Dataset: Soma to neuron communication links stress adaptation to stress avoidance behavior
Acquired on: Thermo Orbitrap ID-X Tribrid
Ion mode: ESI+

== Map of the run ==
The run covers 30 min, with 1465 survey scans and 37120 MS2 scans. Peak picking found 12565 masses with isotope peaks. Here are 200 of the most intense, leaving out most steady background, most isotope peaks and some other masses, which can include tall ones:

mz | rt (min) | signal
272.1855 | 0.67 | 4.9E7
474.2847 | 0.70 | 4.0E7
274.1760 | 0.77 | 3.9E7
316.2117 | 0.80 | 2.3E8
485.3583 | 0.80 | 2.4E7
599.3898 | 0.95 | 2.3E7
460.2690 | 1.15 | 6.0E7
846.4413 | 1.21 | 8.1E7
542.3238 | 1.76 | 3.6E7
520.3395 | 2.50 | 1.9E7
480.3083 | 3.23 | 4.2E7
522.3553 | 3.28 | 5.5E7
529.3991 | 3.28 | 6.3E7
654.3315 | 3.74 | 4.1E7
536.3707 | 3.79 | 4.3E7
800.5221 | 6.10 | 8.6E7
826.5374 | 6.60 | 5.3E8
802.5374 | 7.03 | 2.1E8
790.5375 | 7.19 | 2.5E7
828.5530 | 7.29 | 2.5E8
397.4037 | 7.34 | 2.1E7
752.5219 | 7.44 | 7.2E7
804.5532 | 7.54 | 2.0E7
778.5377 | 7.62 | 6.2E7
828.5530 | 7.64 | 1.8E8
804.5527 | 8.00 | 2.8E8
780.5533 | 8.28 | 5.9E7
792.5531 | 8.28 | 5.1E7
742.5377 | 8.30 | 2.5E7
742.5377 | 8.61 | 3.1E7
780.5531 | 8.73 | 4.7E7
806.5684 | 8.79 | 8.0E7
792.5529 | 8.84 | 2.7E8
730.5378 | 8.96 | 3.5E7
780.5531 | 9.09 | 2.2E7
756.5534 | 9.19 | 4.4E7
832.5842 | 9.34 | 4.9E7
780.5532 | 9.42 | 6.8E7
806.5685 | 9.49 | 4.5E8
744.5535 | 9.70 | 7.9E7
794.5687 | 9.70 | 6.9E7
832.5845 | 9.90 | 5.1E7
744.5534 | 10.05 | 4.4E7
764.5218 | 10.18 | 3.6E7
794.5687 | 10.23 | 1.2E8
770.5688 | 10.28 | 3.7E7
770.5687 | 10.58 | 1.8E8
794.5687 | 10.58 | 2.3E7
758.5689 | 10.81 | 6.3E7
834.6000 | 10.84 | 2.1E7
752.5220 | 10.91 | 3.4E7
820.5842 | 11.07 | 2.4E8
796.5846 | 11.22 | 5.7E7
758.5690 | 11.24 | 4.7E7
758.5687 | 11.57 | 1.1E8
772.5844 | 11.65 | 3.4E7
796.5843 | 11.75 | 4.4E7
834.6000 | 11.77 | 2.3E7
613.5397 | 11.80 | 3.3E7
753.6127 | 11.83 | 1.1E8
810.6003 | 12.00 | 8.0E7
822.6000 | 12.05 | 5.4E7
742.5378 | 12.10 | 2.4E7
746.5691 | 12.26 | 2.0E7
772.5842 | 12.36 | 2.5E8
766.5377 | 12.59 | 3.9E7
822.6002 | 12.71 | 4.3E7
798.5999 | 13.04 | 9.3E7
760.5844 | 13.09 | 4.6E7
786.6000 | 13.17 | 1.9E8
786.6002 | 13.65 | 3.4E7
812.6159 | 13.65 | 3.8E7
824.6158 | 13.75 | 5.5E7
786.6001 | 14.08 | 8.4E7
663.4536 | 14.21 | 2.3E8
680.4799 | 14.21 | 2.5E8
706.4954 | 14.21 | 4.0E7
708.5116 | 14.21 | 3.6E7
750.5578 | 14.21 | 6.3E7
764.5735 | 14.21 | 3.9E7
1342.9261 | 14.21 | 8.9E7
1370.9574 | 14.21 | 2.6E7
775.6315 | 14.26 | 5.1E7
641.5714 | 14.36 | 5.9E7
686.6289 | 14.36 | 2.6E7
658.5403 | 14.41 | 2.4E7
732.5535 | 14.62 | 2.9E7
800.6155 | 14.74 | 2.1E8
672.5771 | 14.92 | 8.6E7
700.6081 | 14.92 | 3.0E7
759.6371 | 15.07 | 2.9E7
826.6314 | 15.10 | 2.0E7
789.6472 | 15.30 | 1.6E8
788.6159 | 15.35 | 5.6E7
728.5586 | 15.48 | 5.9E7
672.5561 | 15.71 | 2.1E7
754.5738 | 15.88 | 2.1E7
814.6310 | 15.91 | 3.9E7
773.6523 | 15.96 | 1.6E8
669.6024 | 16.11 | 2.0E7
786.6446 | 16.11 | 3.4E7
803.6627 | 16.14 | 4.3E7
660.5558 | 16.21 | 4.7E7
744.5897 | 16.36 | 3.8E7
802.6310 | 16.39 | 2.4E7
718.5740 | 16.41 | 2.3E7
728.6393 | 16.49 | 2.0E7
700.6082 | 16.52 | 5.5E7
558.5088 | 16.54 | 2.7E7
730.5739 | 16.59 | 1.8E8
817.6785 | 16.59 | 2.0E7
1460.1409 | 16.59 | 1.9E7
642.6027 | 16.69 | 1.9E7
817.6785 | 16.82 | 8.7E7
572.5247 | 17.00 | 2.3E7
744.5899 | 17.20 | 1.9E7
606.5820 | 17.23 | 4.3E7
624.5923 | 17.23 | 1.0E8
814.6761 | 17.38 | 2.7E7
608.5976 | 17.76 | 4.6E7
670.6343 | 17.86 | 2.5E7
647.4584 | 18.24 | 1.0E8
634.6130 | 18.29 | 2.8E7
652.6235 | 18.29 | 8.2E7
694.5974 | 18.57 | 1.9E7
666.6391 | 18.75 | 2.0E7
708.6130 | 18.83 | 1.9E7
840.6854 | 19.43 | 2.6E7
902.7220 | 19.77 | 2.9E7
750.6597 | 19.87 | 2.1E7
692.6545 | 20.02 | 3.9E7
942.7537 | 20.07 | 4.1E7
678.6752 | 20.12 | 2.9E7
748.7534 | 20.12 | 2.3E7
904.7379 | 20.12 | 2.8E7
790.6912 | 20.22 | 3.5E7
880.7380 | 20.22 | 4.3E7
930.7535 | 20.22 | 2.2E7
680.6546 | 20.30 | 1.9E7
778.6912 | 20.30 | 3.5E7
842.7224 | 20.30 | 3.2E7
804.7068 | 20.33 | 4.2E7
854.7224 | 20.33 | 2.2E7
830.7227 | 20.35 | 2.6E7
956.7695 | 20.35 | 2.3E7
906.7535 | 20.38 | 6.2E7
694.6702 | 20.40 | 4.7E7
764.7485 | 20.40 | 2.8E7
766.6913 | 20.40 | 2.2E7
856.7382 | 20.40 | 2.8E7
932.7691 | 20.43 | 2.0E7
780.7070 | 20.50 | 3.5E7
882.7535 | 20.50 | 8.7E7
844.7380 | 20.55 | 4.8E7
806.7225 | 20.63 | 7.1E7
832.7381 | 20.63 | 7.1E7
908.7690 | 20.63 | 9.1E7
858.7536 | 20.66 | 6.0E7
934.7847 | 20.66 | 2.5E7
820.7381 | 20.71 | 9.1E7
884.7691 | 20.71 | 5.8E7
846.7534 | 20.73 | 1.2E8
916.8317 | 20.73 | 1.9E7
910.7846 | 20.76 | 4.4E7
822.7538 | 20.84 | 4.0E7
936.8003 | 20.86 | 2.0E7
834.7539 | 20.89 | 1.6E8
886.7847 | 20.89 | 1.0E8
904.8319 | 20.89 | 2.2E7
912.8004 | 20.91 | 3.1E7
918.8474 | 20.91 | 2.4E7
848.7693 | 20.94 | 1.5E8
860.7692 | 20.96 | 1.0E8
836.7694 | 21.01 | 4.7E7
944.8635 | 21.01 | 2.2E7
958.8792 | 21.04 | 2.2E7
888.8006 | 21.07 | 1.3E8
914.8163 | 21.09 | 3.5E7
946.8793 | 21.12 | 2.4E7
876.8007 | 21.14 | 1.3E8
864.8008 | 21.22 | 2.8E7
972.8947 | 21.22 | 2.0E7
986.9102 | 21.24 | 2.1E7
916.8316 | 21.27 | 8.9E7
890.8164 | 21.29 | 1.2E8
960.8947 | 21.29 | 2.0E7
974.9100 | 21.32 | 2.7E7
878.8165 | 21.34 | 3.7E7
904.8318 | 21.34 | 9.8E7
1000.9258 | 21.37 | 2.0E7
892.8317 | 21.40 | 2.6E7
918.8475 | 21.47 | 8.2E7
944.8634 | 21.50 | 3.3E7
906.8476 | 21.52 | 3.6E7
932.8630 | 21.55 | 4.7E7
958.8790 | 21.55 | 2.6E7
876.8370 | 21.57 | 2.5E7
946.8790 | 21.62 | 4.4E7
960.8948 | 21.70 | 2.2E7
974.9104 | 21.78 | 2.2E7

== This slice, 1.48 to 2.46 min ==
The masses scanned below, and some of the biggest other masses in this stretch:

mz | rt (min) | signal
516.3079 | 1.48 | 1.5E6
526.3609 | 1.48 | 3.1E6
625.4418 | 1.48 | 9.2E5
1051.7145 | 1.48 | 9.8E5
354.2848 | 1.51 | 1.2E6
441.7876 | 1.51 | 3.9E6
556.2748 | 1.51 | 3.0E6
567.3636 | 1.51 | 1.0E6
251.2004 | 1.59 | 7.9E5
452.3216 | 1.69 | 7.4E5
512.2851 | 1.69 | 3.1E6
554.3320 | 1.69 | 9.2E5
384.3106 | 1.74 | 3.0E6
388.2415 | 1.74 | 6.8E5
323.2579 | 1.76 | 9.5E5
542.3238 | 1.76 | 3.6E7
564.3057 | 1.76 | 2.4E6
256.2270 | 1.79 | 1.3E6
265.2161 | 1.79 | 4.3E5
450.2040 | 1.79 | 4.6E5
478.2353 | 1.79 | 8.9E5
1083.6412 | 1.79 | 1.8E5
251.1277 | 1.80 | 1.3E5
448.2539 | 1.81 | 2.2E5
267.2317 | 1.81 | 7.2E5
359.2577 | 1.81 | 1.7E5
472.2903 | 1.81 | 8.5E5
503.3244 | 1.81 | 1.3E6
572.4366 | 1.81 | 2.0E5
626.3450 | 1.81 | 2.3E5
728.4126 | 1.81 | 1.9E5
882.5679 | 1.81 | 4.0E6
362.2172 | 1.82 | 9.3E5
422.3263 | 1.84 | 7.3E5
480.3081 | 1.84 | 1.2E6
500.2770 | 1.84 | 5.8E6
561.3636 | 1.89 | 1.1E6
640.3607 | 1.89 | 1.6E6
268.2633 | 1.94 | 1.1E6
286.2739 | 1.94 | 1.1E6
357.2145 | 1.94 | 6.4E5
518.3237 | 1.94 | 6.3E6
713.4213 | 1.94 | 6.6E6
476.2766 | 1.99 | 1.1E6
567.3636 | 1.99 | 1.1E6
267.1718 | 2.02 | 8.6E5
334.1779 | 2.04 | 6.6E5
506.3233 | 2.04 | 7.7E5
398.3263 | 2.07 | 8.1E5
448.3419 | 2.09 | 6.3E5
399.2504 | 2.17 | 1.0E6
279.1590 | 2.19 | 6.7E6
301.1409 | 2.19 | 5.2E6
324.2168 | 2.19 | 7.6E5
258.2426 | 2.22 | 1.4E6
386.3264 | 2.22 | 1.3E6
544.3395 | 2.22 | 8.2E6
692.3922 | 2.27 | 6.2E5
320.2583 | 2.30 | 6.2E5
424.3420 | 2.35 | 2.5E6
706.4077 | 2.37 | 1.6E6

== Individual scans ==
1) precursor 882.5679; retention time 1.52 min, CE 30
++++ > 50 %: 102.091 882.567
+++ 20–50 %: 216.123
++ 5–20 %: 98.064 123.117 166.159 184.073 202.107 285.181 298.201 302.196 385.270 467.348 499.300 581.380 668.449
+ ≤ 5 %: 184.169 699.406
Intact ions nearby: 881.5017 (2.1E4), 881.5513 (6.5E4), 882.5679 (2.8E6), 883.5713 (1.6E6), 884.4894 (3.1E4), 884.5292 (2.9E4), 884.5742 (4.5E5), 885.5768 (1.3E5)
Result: Fragments with one fitting formula: 166.159 C11H20N+, 123.117 C9H15+, 102.091 C5H12NO+.

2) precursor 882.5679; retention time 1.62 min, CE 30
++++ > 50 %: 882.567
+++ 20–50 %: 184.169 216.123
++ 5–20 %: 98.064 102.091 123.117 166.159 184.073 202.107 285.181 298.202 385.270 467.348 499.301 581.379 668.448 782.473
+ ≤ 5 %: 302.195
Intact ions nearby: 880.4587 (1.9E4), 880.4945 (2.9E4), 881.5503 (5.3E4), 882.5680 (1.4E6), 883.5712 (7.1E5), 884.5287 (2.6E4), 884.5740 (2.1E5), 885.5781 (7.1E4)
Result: Fragments with one fitting formula: 166.159 C11H20N+, 123.117 C9H15+, 102.091 C5H12NO+.

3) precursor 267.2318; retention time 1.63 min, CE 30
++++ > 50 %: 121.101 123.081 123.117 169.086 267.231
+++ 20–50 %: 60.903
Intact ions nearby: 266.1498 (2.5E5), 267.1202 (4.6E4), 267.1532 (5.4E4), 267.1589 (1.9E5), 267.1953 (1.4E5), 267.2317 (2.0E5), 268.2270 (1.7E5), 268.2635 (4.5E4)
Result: Likely formula C17H30O2 ([M+H]+, ion C17H31O2+). The spectrum may be mixed.
Peaks: 267.231 precursor; 123.117 C9H15+; 123.081 C8H11O+; 121.101 C9H13+
Possible structures for C17H30O2 [M+H]+ (probability): Hydroprene, CCOC(=O)C=C(C)C=CCC(C)CCCC(C)C, p=27%; CCCCCC=CC=CCOC(=O)CCCCCC (in silico), p=3%; something else, p=70%

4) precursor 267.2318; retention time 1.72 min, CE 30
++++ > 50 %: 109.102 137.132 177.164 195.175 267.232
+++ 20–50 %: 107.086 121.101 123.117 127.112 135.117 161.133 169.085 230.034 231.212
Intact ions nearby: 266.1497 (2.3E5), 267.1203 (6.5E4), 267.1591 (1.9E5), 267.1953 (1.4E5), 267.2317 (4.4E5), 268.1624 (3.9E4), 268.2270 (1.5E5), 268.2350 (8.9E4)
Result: Ion formula C17H31O2+; adduct and structure open.
Peaks: 267.232 precursor; 195.175 C13H23O+ (loss of C4H8O); 177.164 C13H21+ (loss of C4H10O2); 137.132 C10H17+; 135.117 C10H15+; 127.112 C8H15O+; 123.117 C9H15+; 121.101 C9H13+; 109.102 C8H13+; 107.086 C8H11+

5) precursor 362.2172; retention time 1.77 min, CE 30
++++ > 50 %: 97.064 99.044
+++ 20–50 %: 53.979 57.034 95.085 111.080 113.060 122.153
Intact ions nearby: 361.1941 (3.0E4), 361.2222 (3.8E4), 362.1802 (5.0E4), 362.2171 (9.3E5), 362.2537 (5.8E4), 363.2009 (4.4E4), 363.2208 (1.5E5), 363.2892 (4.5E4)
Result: Ion formula probably C17H32NO7+.
Peaks: 113.060 C6H9O2+; 111.080 C7H11O+; 99.044 C5H7O2+; 97.064 C6H9O+; 95.085 C7H11+; 57.034 C3H5O+

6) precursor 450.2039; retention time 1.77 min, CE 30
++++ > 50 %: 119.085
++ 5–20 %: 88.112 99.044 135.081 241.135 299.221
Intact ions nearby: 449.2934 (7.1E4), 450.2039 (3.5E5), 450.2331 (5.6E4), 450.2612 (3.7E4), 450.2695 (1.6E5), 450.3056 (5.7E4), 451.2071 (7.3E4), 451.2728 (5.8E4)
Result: Formula candidates: C23H33NO6P+, score 0.63; C24H33ClNO5+, score 0.16. Under C23H33NO6P+: assigned product ions: 135.081 C9H11O+, 119.085 C9H11+, 99.044 C5H7O2+, 88.112 C5H14N+.

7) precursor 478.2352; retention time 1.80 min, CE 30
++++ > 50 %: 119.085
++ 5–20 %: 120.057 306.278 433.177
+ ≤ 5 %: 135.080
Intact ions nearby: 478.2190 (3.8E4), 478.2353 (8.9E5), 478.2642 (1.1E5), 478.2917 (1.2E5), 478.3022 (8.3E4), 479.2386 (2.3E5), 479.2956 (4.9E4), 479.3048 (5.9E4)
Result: Formula candidates: C26H37ClNO5+, score 0.30. Fragments with one fitting formula: 119.085 C9H11+.

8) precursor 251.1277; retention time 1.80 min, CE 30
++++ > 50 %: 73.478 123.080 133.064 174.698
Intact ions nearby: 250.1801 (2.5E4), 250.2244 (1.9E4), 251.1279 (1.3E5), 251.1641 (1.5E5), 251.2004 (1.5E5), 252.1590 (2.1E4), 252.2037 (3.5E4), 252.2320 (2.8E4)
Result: Ion formula probably C14H19O4+. This scan alone may not settle the call. The spectrum may be mixed.
Peaks: 133.064 C9H9O+; 123.080 C8H11O+

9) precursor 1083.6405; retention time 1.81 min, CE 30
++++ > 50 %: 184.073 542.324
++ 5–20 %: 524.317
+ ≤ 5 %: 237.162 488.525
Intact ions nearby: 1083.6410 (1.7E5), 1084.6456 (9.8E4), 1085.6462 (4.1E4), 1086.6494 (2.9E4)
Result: Likely the lipid LPC 20:5 (C28H48NO7P, [2M+H]+). This ion alone may not settle the call.
Peaks: 237.162 C11H26O3P+; 184.073 C5H15NO4P+

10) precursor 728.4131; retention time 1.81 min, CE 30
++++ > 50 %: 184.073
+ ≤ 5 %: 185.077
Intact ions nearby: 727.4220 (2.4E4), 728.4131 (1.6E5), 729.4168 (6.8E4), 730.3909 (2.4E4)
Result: Ion formula probably C35H64NNaO11P+.

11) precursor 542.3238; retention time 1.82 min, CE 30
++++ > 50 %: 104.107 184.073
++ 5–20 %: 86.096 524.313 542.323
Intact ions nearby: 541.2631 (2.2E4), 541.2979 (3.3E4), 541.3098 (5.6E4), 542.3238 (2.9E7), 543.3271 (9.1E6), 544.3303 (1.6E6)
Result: Elutes with scan 9, and together they fit one molecule, C28H48NO7P, as [2M+H]+ there and [M+H]+ here. LPC 20:5, C28H48NO7P, [M+H]+; lysophosphatidylcholine by its class-specific fragments. Double-bond position and branching are not determined.
Peaks: 542.323 precursor; 524.313 C28H47NO6P+ (loss of H2O); 184.073 C5H15NO4P+; 104.107 C5H14NO+; 86.096 C5H12N+

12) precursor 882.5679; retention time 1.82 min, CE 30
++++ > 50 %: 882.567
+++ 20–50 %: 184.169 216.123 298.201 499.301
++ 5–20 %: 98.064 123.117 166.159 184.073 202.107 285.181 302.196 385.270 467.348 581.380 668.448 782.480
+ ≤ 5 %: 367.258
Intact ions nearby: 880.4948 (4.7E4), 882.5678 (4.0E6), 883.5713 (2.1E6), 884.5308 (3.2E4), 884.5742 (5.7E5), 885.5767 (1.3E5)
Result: Fragments with one fitting formula: 166.159 C11H20N+, 123.117 C9H15+.

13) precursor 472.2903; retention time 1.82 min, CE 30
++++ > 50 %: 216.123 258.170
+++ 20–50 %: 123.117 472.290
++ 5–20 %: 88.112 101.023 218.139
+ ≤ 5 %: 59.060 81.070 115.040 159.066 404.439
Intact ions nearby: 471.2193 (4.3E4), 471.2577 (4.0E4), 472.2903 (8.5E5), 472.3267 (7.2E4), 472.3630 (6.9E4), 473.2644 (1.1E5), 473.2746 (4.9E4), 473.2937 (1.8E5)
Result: Fragments with one fitting formula: 123.117 C9H15+, 101.023 C4H5O3+, 88.112 C5H14N+.

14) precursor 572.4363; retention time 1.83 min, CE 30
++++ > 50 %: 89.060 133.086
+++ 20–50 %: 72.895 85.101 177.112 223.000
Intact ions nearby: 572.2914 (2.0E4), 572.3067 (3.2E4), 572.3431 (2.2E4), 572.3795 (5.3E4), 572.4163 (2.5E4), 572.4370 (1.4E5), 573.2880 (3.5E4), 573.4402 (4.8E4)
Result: Likely formula C28H58O10 ([M+NH4]+, ion C28H62NO10+). Class: Organooxygen compounds.
Peaks: 177.112 C8H17O4+; 133.086 C6H13O3+; 89.060 C4H9O2+; 85.101 C6H13+
Possible structures for C28H58O10 [M+NH4]+ (probability): CCCCCCCCCCOCCOCCOCCOCCOCCOCCOCCOCCOCCO, p=13%; CCCCCCC(CCC)OCCOCCOCCOCCOCCOCCOCCOCCOCCO, p=5%; CCCCCCCCC(C)OCCOCCOCCOCCOCCOCCOCCOCCOCCO (in silico), p=4%; something else, p=78%

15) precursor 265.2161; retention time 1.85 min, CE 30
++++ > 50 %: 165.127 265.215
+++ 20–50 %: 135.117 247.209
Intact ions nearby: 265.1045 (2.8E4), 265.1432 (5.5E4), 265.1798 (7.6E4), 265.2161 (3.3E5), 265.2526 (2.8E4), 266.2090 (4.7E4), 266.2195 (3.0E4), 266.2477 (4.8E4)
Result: Ion formula C17H29O2+; adduct and structure open.
Peaks: 265.215 precursor; 165.127 C11H17O+; 135.117 C10H15+
Possible structures for C17H28O2 [M+H]+ (probability): CC1(CO)CCCC2(C)C3CC(=O)CCC3CCC12, p=10%; CC(C)=C1CC2(C)C(C)C(=O)C1CC2C(C)CCO, p=4%; 5,9,13-trimethyltetradeca-4,8,12-trienoic acid, CC(C)=CCCC(C)=CCCC(C)=CCCC(=O)O, p=3%; something else, p=83%

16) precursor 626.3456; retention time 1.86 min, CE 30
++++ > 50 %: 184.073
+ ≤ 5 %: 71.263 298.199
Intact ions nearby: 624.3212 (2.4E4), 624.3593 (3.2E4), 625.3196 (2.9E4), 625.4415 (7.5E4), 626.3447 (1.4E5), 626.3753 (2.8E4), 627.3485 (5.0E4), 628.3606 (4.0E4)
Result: Likely the lipid PC 24:6;O (C32H52NO9P, [M+H]+).
Peaks: 184.073 C5H15NO4P+

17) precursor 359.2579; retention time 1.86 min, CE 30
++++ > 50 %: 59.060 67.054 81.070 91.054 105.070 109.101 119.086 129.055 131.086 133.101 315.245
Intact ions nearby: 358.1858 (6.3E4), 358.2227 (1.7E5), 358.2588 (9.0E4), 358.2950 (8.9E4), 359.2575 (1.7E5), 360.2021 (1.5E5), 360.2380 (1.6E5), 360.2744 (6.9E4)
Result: Ion formula C23H35O3+; adduct and structure open.
Peaks: 133.101 C10H13+; 131.086 C10H11+; 129.055 C6H9O3+; 119.086 C9H11+; 109.101 C8H13+; 105.070 C8H9+; 91.054 C7H7+; 81.070 C6H9+; 67.054 C5H7+

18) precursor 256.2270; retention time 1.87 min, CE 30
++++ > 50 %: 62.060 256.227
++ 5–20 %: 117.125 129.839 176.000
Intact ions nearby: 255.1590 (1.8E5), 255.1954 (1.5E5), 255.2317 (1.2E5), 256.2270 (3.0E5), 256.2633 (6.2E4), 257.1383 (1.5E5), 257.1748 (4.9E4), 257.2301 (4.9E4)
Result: Ion formula C15H30NO2+; adduct and structure open.
Peaks: 256.227 precursor; 62.060 C2H8NO+

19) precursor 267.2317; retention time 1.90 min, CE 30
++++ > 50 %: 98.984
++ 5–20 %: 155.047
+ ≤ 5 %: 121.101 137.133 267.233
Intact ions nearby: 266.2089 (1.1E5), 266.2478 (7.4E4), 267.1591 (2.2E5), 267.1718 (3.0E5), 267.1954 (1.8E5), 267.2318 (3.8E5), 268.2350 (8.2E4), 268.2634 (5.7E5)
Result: Ion formula C17H31O2+; adduct and structure open. This scan alone may not settle the call. Much of the strong signal is not assigned to this ion. The spectrum may be mixed.

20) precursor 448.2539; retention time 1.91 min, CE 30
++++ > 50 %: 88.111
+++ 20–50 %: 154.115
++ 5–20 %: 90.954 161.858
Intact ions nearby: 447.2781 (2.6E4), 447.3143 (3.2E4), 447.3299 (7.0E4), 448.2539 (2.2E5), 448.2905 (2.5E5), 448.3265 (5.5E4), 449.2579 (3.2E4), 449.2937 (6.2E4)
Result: Ion formula C21H38NO9+; adduct and structure open. This scan alone may not settle the call. The spectrum may be mixed.
Peaks: 88.111 C5H14N+

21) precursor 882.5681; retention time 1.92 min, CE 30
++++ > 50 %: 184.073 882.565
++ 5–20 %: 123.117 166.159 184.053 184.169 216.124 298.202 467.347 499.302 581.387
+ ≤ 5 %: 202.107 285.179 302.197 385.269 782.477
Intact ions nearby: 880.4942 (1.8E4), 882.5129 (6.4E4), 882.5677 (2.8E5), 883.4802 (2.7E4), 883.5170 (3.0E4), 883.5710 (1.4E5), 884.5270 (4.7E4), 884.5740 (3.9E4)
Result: Fragments with one fitting formula: 166.159 C11H20N+, 123.117 C9H15+.

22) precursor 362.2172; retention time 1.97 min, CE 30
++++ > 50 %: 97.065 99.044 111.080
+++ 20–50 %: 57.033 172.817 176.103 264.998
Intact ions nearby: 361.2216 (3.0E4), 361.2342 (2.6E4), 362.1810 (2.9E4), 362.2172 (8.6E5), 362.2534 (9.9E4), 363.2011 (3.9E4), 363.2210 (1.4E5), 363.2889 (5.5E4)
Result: Ion formula probably C17H32NO7+.
Peaks: 111.080 C7H11O+; 99.044 C5H7O2+; 97.065 C6H9O+; 57.033 C3H5O+
Possible structures for C17H28O7 [M+NH4]+ (probability): [6-oxo-6-(2-prop-2-enoyloxyethoxy)hexyl] 6-hydroxyhexanoate, C=CC(=O)OCCOC(=O)CCCCCOC(=O)CCCCCO, p=42%; something else, p=58%

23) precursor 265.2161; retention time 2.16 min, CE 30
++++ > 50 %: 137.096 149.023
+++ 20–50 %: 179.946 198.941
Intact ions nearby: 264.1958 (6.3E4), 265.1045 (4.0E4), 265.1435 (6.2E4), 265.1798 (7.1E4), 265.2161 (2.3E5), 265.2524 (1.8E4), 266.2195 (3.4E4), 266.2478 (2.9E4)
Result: Ion formula probably C17H29O2+. This scan alone may not settle the call.

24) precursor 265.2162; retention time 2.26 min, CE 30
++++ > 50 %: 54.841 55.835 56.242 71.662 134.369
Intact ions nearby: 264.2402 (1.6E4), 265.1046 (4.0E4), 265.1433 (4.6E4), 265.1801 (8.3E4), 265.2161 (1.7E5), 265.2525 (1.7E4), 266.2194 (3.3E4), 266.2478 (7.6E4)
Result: Ion formula probably C17H29O2+. This ion alone may not settle the call. Much of the strong signal is not assigned to this ion. The spectrum may be mixed.

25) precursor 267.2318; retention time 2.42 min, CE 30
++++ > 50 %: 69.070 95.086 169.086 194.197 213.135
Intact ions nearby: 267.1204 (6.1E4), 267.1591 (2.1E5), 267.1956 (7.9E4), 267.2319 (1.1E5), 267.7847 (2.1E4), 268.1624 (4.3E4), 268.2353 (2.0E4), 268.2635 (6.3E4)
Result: Ion formula probably C17H31O2+. The spectrum may be mixed.

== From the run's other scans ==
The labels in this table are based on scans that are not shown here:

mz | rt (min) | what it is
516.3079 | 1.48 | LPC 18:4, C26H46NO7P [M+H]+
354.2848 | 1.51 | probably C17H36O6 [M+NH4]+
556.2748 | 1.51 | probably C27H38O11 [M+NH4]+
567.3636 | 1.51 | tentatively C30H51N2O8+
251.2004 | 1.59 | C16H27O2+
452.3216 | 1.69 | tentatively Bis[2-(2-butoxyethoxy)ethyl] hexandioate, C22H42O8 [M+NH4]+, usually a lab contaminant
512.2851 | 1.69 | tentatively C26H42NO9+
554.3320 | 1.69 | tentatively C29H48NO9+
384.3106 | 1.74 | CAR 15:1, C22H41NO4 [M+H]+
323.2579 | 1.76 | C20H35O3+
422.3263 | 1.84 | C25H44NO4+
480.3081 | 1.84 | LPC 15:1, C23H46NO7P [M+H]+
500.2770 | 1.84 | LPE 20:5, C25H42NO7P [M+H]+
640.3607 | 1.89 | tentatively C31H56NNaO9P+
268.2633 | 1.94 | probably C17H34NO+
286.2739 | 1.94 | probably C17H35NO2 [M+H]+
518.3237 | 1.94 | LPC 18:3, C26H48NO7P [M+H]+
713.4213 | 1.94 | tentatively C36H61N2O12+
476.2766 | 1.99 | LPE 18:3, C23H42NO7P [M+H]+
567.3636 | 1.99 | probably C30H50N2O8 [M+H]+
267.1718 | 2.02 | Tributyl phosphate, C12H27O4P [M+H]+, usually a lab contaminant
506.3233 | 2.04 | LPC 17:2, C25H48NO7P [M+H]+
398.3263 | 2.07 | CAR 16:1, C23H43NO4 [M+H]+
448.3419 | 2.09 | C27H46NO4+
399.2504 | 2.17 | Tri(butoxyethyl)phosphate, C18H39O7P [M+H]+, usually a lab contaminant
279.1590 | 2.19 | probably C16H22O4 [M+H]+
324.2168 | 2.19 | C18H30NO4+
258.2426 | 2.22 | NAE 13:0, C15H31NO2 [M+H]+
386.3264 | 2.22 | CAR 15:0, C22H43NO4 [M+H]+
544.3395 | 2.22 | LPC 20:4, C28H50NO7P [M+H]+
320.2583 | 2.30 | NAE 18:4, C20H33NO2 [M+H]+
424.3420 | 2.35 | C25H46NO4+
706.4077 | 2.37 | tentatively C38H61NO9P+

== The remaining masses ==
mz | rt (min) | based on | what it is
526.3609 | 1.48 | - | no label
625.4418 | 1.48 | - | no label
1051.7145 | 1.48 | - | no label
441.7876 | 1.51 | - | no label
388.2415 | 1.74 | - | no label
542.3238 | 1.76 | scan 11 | LPC 20:5, C28H48NO7P [M+H]+
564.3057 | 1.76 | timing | probably [M+Na]+ of the molecule that gives 542.3238 (LPC 20:5)
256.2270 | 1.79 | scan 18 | C15H30NO2+
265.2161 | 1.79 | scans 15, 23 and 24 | C17H29O2+
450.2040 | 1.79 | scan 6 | no label
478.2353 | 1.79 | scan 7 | no label
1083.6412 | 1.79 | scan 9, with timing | probably [2M+H]+ of the molecule that gives 542.3238 (LPC 20:5)
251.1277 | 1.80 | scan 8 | tentatively C14H19O4+ (the spectrum may be mixed)
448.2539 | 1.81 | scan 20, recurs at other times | probably C21H38NO9+ (the spectrum may be mixed) (perhaps background, or a peak's tail)
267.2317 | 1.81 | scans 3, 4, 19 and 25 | probably C17H30O2 [M+H]+ (the spectrum may be mixed)
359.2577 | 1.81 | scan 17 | C23H35O3+
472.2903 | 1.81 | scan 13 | no label
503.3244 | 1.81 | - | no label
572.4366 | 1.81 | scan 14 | probably C28H58O10 [M+NH4]+
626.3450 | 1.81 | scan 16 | likely PC 24:6;O, C32H52NO9P [M+H]+
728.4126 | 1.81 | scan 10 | tentatively C35H64NNaO11P+
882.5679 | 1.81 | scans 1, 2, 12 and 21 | no label
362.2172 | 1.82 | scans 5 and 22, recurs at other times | tentatively C17H32NO7+ (perhaps background, or a peak's tail)
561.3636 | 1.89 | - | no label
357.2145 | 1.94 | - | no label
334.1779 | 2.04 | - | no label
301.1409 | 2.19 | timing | probably [M+Na]+ of the molecule that gives 279.1590 (C16H22O4)
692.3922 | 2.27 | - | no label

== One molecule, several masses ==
- At 1.76 min, 3 masses probably come from one molecule, LPC 20:5 (C28H48NO7P): 542.3238 [M+H]+, 564.3057 [M+Na]+ and 1083.6412 [2M+H]+.
- At 2.19 min, 2 masses probably come from one molecule, C16H22O4: 279.1590 [M+H]+ and 301.1409 [M+Na]+.